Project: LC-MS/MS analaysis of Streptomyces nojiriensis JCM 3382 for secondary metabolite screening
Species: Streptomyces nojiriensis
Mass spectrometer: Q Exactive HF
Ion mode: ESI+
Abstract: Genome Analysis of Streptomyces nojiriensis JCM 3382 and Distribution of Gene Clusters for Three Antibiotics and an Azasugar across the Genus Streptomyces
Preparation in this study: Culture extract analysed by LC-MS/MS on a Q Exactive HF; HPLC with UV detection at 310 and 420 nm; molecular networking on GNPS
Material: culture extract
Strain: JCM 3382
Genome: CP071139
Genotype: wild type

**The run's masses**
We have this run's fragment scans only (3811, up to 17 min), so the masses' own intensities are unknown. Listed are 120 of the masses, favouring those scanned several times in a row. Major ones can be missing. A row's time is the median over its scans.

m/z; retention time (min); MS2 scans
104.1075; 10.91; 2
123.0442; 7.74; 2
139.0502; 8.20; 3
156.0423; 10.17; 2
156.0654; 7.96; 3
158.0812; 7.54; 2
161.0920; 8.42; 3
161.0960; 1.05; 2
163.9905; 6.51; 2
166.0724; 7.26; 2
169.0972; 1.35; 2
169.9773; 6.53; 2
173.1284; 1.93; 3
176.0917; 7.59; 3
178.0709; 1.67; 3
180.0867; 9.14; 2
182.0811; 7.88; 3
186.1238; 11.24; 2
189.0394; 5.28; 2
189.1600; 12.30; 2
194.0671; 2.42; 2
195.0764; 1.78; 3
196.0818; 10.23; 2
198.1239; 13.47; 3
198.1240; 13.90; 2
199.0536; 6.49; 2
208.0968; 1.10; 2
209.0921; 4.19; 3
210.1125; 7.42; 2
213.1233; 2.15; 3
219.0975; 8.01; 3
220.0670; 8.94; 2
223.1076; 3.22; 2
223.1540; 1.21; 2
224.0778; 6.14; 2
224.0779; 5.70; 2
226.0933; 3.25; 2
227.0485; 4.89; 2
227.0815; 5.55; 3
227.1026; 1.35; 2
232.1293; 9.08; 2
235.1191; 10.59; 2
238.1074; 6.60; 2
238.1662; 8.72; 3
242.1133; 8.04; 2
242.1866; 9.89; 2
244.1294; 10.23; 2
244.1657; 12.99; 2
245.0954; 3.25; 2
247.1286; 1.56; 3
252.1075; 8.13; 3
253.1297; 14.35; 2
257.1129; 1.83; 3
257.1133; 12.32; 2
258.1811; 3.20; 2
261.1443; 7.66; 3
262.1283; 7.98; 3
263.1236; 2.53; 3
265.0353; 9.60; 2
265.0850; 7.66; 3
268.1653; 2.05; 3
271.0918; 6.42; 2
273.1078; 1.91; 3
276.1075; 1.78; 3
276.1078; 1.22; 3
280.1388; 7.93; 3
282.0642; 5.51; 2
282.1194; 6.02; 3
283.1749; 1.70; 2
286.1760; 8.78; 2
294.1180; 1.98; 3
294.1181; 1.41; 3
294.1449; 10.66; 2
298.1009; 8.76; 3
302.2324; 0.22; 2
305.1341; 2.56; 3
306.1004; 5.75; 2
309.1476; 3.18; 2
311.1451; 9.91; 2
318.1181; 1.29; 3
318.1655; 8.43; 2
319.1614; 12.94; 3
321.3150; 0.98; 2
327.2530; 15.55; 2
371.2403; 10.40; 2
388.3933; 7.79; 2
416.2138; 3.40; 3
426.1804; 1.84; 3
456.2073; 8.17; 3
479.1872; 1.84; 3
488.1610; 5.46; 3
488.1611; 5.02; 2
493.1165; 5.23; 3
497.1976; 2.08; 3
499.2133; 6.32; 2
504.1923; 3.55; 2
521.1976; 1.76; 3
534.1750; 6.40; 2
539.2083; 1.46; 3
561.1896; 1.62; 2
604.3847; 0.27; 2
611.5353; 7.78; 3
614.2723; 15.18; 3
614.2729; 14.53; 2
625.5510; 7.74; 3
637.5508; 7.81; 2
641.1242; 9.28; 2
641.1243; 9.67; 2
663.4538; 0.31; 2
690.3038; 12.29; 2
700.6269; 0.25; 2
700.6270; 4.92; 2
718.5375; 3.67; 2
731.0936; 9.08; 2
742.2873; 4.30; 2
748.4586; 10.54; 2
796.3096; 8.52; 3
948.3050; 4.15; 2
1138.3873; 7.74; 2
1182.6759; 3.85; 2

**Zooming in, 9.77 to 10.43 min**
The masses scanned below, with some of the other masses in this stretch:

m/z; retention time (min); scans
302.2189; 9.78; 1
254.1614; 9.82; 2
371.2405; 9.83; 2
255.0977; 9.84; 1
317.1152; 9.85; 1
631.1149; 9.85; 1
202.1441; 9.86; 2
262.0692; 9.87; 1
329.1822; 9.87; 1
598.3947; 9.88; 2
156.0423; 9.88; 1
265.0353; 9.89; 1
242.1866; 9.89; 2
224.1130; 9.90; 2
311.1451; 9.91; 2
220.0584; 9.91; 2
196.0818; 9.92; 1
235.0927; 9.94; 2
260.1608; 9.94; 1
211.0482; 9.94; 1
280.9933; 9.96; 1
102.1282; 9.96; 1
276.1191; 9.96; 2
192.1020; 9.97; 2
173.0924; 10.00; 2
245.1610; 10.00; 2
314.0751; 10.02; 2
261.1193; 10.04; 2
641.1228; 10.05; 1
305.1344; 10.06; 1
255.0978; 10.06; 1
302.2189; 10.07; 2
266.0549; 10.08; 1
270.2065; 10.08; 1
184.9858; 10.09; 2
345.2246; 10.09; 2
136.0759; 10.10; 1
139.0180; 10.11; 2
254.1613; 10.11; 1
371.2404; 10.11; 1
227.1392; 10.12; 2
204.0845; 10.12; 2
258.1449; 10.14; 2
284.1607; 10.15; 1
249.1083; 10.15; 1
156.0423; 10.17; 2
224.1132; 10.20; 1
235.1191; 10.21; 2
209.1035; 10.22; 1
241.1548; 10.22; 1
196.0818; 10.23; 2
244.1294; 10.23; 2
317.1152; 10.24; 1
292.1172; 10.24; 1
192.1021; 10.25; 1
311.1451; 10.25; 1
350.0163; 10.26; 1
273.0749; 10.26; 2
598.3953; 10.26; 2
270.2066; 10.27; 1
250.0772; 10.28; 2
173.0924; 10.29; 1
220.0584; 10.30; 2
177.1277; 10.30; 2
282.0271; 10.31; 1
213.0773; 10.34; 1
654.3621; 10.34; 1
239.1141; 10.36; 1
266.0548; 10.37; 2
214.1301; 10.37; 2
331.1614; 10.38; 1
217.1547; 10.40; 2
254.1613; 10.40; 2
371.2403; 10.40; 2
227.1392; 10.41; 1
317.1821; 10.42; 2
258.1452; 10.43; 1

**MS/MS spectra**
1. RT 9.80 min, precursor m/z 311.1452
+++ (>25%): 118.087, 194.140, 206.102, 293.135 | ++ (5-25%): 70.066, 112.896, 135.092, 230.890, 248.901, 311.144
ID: Neutral losses: H2O to 293.135. Fragments with one fitting formula: 118.087 C5H12NO2+. No confident formula. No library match.

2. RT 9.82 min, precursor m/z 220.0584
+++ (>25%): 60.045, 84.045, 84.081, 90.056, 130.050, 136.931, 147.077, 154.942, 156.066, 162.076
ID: Ion C6H15KNO5+, likely [M+K]+ of C6H15NO5; structure open. This ion alone may not settle the call. Confidence 0.71.
Peak formulas, by exact mass:
  162.076 C6H12NO4+
  130.050 C5H8NO3+
  90.056 C3H8NO2+
  84.081 C5H10N+
  84.045 C4H6NO+
  60.045 C2H6NO+

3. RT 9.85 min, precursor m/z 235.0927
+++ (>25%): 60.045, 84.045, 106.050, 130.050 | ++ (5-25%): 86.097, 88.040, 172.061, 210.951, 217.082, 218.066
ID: [M+H]+ of C8H14N2O6; best candidate, uncertain: NC(CCC(=O)NC(CO)C(=O)O)C(=O)O. Confidence 0.57. Likely class: Carboxylic acids and derivatives.
Peak formulas, by exact mass:
  218.066 C8H12NO6+
  217.082 C8H13N2O5+
  172.061 C7H10NO4+
  130.050 C5H8NO3+
  106.050 C3H8NO3+
  88.040 C3H6NO2+
  86.097 C5H12N+
  84.045 C4H6NO+
  60.045 C2H6NO+
Structure candidates for C8H14N2O6 [M+H]+, most likely first:
  NC(CCC(=O)NC(CO)C(=O)O)C(=O)O (0.57)
  none of these (0.43)

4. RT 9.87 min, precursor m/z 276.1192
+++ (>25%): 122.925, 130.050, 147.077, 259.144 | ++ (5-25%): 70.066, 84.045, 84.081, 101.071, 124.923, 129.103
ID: Composition C10H18N3O6+; not identified further. Confidence 1.00. Likely class: Carboxylic acids and derivatives.
Peak formulas, by exact mass:
  147.077 C5H11N2O3+
  130.050 C5H8NO3+
  129.103 C6H13N2O+
  101.071 C4H9N2O+
  84.081 C5H10N+
  84.045 C4H6NO+
  70.066 C4H8N+

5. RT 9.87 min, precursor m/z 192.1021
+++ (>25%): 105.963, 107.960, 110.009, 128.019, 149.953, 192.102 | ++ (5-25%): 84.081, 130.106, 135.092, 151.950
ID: Fragments with one fitting formula: 135.092 C8H11N2+, 84.081 C5H10N+. Commonly read as 84.081 (lysine or pipecolate immonium), though other structures fit. No confident formula. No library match.

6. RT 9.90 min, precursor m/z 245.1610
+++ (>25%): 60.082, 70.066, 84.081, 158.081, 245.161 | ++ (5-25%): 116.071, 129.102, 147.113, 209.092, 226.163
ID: Ion C10H21N4O3+, likely [M+H]+ of C10H20N4O3; structure open. Confidence 0.74. Likely class: Carboxylic acids and derivatives.
Peak formulas, by exact mass:
  245.161 C10H21N4O3+ precursor
  158.081 C7H12NO3+
  147.113 C6H15N2O2+
  129.102 C6H13N2O+
  116.071 C5H10NO2+
  84.081 C5H10N+
  70.066 C4H8N+
  60.082 C3H10N+

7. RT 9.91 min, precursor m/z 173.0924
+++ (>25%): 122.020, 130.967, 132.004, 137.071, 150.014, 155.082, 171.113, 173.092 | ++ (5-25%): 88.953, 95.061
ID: Neutral losses: H2O to 155.082, 2 H2O to 137.071. Fragments with one fitting formula: 155.082 C7H11N2O2+, 95.061 C5H7N2+. No confident formula. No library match.

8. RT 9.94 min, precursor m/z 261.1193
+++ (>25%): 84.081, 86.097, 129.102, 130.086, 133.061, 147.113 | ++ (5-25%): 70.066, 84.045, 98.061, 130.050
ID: Ion C9H17N4O5+, likely [M+H]+ of C9H16N4O5; structure open. Confidence 0.97. Likely class: Carboxylic acids and derivatives.
Peak formulas, by exact mass:
  147.113 C6H15N2O2+
  133.061 C4H9N2O3+
  130.086 C6H12NO2+
  130.050 C5H8NO3+
  129.102 C6H13N2O+
  98.061 C5H8NO+
  86.097 C5H12N+
  84.081 C5H10N+
  84.045 C4H6NO+
  70.066 C4H8N+

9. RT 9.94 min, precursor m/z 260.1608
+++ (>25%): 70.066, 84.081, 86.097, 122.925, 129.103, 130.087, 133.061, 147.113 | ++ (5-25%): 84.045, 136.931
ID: Fragments with one fitting formula: 147.113 C6H15N2O2+, 130.087 C6H12NO2+, 129.103 C6H13N2O+, 86.097 C5H12N+, 84.081 C5H10N+, 84.045 C4H6NO+. Commonly read as 86.097 (leucine or isoleucine immonium), 84.081 (lysine or pipecolate immonium), 84.045 (glutamate or glutamine fragment), though other structures fit. No confident formula. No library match.

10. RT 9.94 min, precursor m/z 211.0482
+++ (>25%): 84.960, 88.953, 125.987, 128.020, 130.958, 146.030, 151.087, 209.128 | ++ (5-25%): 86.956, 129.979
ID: No confident formula. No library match.

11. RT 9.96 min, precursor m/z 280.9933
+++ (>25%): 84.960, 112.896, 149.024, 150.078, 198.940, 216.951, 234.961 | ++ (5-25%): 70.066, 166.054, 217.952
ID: No confident formula. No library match.

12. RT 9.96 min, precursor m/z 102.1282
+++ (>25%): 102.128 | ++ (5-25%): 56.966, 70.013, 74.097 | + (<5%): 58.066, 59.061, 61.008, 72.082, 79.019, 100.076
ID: Neutral losses: C2H4 to 74.097. No confident formula. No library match.

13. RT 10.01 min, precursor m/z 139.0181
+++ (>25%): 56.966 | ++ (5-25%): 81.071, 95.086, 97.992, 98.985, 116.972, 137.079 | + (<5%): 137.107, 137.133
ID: No confident formula. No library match.

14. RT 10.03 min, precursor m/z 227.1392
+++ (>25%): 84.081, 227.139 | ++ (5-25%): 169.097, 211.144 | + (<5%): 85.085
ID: Ion C11H19N2O3+, likely [M+H]+ of C11H18N2O3; structure open. Confidence 0.96. Likely class: Carboxylic acids and derivatives.
Peak formulas, by exact mass:
  227.139 C11H19N2O3+ precursor
  169.097 C8H13N2O2+
  84.081 C5H10N+
Structure candidates for C11H18N2O3 [M+H]+, most likely first:
  1-(piperidine-2-carbonyl)pyrrolidine-2-carboxylic acid, O=C(O)C1CCCN1C(=O)C1CCCCN1 (0.19)
  CC1(C(=O)N2CCCC2C(=O)O)CCCN1 (0.03)
  none of these (0.78)

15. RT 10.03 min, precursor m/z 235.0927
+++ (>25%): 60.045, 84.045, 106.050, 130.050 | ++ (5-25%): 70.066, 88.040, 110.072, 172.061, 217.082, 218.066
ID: [M+H]+ of C8H14N2O6; best candidate, uncertain: NC(CCC(=O)NC(CO)C(=O)O)C(=O)O. Confidence 0.58. Likely class: Carboxylic acids and derivatives.
Peak formulas, by exact mass:
  218.066 C8H12NO6+
  217.082 C8H13N2O5+
  172.061 C7H10NO4+
  130.050 C5H8NO3+
  106.050 C3H8NO3+
  88.040 C3H6NO2+
  84.045 C4H6NO+
  70.066 C4H8N+
  60.045 C2H6NO+
Structure candidates for C8H14N2O6 [M+H]+, most likely first:
  NC(CCC(=O)NC(CO)C(=O)O)C(=O)O (0.58)
  none of these (0.42)

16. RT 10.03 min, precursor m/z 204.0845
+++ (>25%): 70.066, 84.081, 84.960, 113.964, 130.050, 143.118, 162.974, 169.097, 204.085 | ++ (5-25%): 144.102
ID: Composition C6H15NNaO5+; not identified further. This ion alone may not settle the call.

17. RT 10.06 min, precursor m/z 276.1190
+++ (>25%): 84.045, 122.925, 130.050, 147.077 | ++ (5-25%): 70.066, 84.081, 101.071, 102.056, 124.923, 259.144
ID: Composition C10H18N3O6+; not identified further. Confidence 1.00. Likely class: Carboxylic acids and derivatives.
Peak formulas, by exact mass:
  147.077 C5H11N2O3+
  130.050 C5H8NO3+
  102.056 C4H8NO2+
  101.071 C4H9N2O+
  84.081 C5H10N+
  84.045 C4H6NO+
  70.066 C4H8N+

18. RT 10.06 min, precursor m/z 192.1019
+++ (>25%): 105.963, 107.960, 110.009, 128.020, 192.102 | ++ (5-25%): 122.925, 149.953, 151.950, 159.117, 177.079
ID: No confident formula. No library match.

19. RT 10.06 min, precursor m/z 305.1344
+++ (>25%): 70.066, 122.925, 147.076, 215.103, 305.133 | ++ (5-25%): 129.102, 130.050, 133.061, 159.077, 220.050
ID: Neutral losses: C6H10O4 to 159.077, C6H8O6 to 129.102. Fragments with one fitting formula: 159.077 C6H11N2O3+, 130.050 C5H8NO3+, 129.102 C6H13N2O+. No confident formula. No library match.

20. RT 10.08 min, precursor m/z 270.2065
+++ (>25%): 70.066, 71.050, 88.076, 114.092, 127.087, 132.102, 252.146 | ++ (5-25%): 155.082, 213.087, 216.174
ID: Composition C15H28NO3+; not identified further. Confidence 0.96.
Peak formulas, by exact mass:
  216.174 C15H22N+
  132.102 C6H14NO2+
  114.092 C6H12NO+
  88.076 C4H10NO+
  71.050 C4H7O+
  70.066 C4H8N+

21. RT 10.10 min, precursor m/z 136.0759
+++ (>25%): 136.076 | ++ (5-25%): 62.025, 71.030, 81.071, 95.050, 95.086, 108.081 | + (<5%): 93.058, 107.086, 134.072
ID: Composition C8H10NO+; not identified further. Confidence 0.93.
Peak formulas, by exact mass:
  136.076 C8H10NO+ precursor
  108.081 C7H10N+
  95.050 C6H7O+
  93.058 C6H7N+•
  81.071 C6H9+

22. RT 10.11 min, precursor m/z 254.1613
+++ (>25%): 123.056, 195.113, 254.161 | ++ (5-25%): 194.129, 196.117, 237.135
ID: Composition C11H20N5O2+; not identified further. Confidence 0.99.
Peak formulas, by exact mass:
  254.161 C11H20N5O2+ precursor
  237.135 C11H17N4O2+
  195.113 C10H15N2O2+
  194.129 C10H16N3O+
  123.056 C6H7N2O+

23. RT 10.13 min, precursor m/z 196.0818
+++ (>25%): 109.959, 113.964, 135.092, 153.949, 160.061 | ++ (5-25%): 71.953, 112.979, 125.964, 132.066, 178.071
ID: Neutral losses: H2O to 178.071, 2 H2O to 160.061, CH2O2 + H2O to 132.066. Fragments with one fitting formula: 132.066 C5H10NO3+. No confident formula. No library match.

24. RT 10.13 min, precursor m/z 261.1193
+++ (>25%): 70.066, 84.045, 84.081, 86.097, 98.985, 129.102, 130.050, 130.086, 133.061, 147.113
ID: Ion C9H17N4O5+, likely [M+H]+ of C9H16N4O5; structure open. Confidence 0.97. Likely class: Carboxylic acids and derivatives.
Peak formulas, by exact mass:
  147.113 C6H15N2O2+
  133.061 C4H9N2O3+
  130.086 C6H12NO2+
  130.050 C5H8NO3+
  129.102 C6H13N2O+
  86.097 C5H12N+
  84.081 C5H10N+
  84.045 C4H6NO+
  70.066 C4H8N+

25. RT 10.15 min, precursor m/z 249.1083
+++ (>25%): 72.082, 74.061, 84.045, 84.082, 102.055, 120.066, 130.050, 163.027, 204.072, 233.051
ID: Tentatively gamma-glutamylthreonine, CC(O)C(NC(=O)CCC(N)C(=O)O)C(=O)O or a related isomer (C9H16N2O6, [M+H]+). Confidence 0.51. Likely class: Carboxylic acids and derivatives.
Peak formulas, by exact mass:
  163.027 C8H5NO3+•
  130.050 C5H8NO3+
  120.066 C4H10NO3+
  102.055 C4H8NO2+
  84.082 C5H10N+
  84.045 C4H6NO+
  74.061 C3H8NO+
  72.082 C4H10N+
Structure candidates for C9H16N2O6 [M+H]+, most likely first:
  gamma-glutamylthreonine, CC(O)C(NC(=O)CCC(N)C(=O)O)C(=O)O (0.41)
  none of these (0.59)

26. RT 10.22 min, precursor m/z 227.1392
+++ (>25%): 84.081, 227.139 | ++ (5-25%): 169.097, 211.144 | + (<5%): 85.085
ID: Ion C11H19N2O3+, likely [M+H]+ of C11H18N2O3; structure open. Confidence 0.96. Likely class: Carboxylic acids and derivatives.
Peak formulas, by exact mass:
  227.139 C11H19N2O3+ precursor
  169.097 C8H13N2O2+
  84.081 C5H10N+
Structure candidates for C11H18N2O3 [M+H]+, most likely first:
  1-(piperidine-2-carbonyl)pyrrolidine-2-carboxylic acid, O=C(O)C1CCCN1C(=O)C1CCCCN1 (0.19)
  CC1(C(=O)N2CCCC2C(=O)O)CCCN1 (0.03)
  none of these (0.78)

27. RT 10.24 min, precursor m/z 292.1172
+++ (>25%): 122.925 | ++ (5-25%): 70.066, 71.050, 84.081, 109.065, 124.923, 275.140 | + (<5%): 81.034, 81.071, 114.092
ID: Composition C11H19KN5O2+; not identified further. This ion alone may not settle the call. Some main peaks are unassigned, so the spectrum may be mixed.

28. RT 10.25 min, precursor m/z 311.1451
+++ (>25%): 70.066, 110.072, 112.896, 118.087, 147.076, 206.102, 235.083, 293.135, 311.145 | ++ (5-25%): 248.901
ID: Neutral losses: H2O to 293.135. Fragments with one fitting formula: 118.087 C5H12NO2+, 110.072 C5H8N3+. Commonly read as 110.072 (histidine immonium), though other structures fit. No confident formula. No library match.

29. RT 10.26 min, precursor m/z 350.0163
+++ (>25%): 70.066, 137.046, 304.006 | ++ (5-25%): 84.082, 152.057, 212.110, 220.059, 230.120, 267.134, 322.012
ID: Fragments with one fitting formula: 84.082 C5H10N+. No confident formula. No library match.

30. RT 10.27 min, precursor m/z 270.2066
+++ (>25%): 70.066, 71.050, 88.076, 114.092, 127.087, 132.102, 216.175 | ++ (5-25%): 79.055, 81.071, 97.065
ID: Composition C15H28NO3+; not identified further. Confidence 0.96.
Peak formulas, by exact mass:
  216.175 C15H22N+
  132.102 C6H14NO2+
  114.092 C6H12NO+
  97.065 C6H9O+
  88.076 C4H10NO+
  81.071 C6H9+
  79.055 C6H7+
  71.050 C4H7O+
  70.066 C4H8N+

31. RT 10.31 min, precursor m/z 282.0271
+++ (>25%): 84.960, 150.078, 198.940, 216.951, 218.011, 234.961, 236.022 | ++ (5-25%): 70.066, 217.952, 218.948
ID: Neutral losses: CH2O2 to 236.022, CH2O2 + H2O to 218.011. No confident formula. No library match.

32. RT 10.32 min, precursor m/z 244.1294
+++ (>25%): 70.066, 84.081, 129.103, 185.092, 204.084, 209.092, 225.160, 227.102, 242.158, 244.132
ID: Tentative composition C10H18N3O4+. Confidence 0.78.
Peak formulas, by exact mass:
  244.132 C10H18N3O4+ precursor
  209.092 C10H13N2O3+
  185.092 C8H13N2O3+
  129.103 C6H13N2O+
  84.081 C5H10N+
  70.066 C4H8N+

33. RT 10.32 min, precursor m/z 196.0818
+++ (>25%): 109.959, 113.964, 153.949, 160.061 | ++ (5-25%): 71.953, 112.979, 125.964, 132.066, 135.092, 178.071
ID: Neutral losses: H2O to 178.071, 2 H2O to 160.061, CH2O2 + H2O to 132.066. Fragments with one fitting formula: 132.066 C5H10NO3+. No confident formula. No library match.

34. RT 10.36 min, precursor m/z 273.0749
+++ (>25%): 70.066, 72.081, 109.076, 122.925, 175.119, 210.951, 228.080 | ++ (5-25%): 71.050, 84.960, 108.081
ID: Tentative composition C11H14KN4O2+. This ion alone may not settle the call.

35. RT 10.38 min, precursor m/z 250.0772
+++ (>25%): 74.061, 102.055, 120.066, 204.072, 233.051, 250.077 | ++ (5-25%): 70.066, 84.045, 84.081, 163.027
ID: Neutral losses: NH3 to 233.051, CH2O2 to 204.072. No confident formula. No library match.

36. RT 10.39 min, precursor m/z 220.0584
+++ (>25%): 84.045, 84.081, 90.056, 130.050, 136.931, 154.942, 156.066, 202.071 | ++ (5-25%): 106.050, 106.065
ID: Composition C6H15KNO5+; not identified further. This ion alone may not settle the call.

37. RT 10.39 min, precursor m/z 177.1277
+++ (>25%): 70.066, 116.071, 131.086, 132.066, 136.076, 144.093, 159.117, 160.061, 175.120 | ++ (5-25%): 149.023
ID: Neutral losses: H2O to 159.117, C2H6O to 131.086. Fragments with one fitting formula: 159.117 C12H15+, 131.086 C10H11+. No confident formula. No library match.

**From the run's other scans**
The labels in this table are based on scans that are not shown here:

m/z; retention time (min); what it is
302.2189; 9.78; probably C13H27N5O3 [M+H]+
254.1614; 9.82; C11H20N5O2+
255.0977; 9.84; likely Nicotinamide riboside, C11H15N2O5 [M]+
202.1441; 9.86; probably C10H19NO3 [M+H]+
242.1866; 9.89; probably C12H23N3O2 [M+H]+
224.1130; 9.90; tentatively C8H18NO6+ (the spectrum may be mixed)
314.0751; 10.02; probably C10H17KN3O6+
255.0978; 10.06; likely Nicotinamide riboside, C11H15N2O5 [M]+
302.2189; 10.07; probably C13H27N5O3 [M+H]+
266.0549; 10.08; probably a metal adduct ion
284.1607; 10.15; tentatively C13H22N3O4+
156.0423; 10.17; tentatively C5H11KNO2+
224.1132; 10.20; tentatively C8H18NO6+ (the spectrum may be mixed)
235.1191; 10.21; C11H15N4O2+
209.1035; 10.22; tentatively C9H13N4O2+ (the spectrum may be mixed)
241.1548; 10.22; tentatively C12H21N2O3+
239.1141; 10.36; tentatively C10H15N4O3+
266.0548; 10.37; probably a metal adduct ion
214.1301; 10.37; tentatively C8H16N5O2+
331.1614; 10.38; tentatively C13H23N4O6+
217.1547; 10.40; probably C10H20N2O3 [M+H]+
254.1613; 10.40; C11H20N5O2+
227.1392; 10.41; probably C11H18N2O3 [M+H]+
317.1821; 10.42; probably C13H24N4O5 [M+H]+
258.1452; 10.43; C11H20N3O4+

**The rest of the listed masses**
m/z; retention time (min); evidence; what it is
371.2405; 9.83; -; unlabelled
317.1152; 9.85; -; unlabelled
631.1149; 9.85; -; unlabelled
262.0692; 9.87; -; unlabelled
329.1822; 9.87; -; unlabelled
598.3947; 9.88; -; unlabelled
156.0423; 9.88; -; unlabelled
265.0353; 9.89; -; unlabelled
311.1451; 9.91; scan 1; unlabelled
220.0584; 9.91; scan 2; probably C6H15NO5 [M+K]+
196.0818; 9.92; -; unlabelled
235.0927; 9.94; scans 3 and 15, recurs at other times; tentatively NC(CCC(=O)NC(CO)C(=O)O)C(=O)O, C8H14N2O6 [M+H]+ (perhaps background, or a peak's tail)
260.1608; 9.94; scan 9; unlabelled
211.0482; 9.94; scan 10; unlabelled
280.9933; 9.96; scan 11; unlabelled
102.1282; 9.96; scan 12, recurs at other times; unlabelled (perhaps background, or a peak's tail)
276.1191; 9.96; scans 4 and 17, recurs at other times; C10H18N3O6+ (perhaps background, or a peak's tail)
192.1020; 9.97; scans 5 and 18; unlabelled
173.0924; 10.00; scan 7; unlabelled
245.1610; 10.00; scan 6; probably C10H20N4O3 [M+H]+
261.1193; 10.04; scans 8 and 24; probably C9H16N4O5 [M+H]+
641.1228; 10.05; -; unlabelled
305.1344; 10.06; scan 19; unlabelled
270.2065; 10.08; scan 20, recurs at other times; C15H28NO3+ (perhaps background, or a peak's tail)
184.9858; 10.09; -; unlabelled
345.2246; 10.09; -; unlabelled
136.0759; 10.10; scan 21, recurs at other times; C8H10NO+ (perhaps background, or a peak's tail)
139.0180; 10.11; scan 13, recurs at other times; unlabelled (perhaps background, or a peak's tail)
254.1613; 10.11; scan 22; C11H20N5O2+
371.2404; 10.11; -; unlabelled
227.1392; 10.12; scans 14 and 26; probably C11H18N2O3 [M+H]+
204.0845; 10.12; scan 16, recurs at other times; probably C6H15NNaO5+ (perhaps background, or a peak's tail)
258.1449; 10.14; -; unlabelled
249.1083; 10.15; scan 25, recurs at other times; tentatively gamma-glutamylthreonine or an isomer, C9H16N2O6 [M+H]+ (perhaps background, or a peak's tail)
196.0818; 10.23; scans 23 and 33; unlabelled
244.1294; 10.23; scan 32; tentatively C10H18N3O4+
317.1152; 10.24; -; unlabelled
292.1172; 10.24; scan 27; probably C11H19KN5O2+ (the spectrum may be mixed)
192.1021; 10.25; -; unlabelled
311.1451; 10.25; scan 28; unlabelled
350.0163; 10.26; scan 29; unlabelled
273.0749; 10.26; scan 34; tentatively C11H14KN4O2+
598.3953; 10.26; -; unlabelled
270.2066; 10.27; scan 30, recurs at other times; C15H28NO3+ (perhaps background, or a peak's tail)
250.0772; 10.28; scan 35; unlabelled
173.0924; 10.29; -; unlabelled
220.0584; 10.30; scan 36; probably C6H15KNO5+
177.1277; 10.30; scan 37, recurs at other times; unlabelled (perhaps background, or a peak's tail)
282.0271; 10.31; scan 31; unlabelled
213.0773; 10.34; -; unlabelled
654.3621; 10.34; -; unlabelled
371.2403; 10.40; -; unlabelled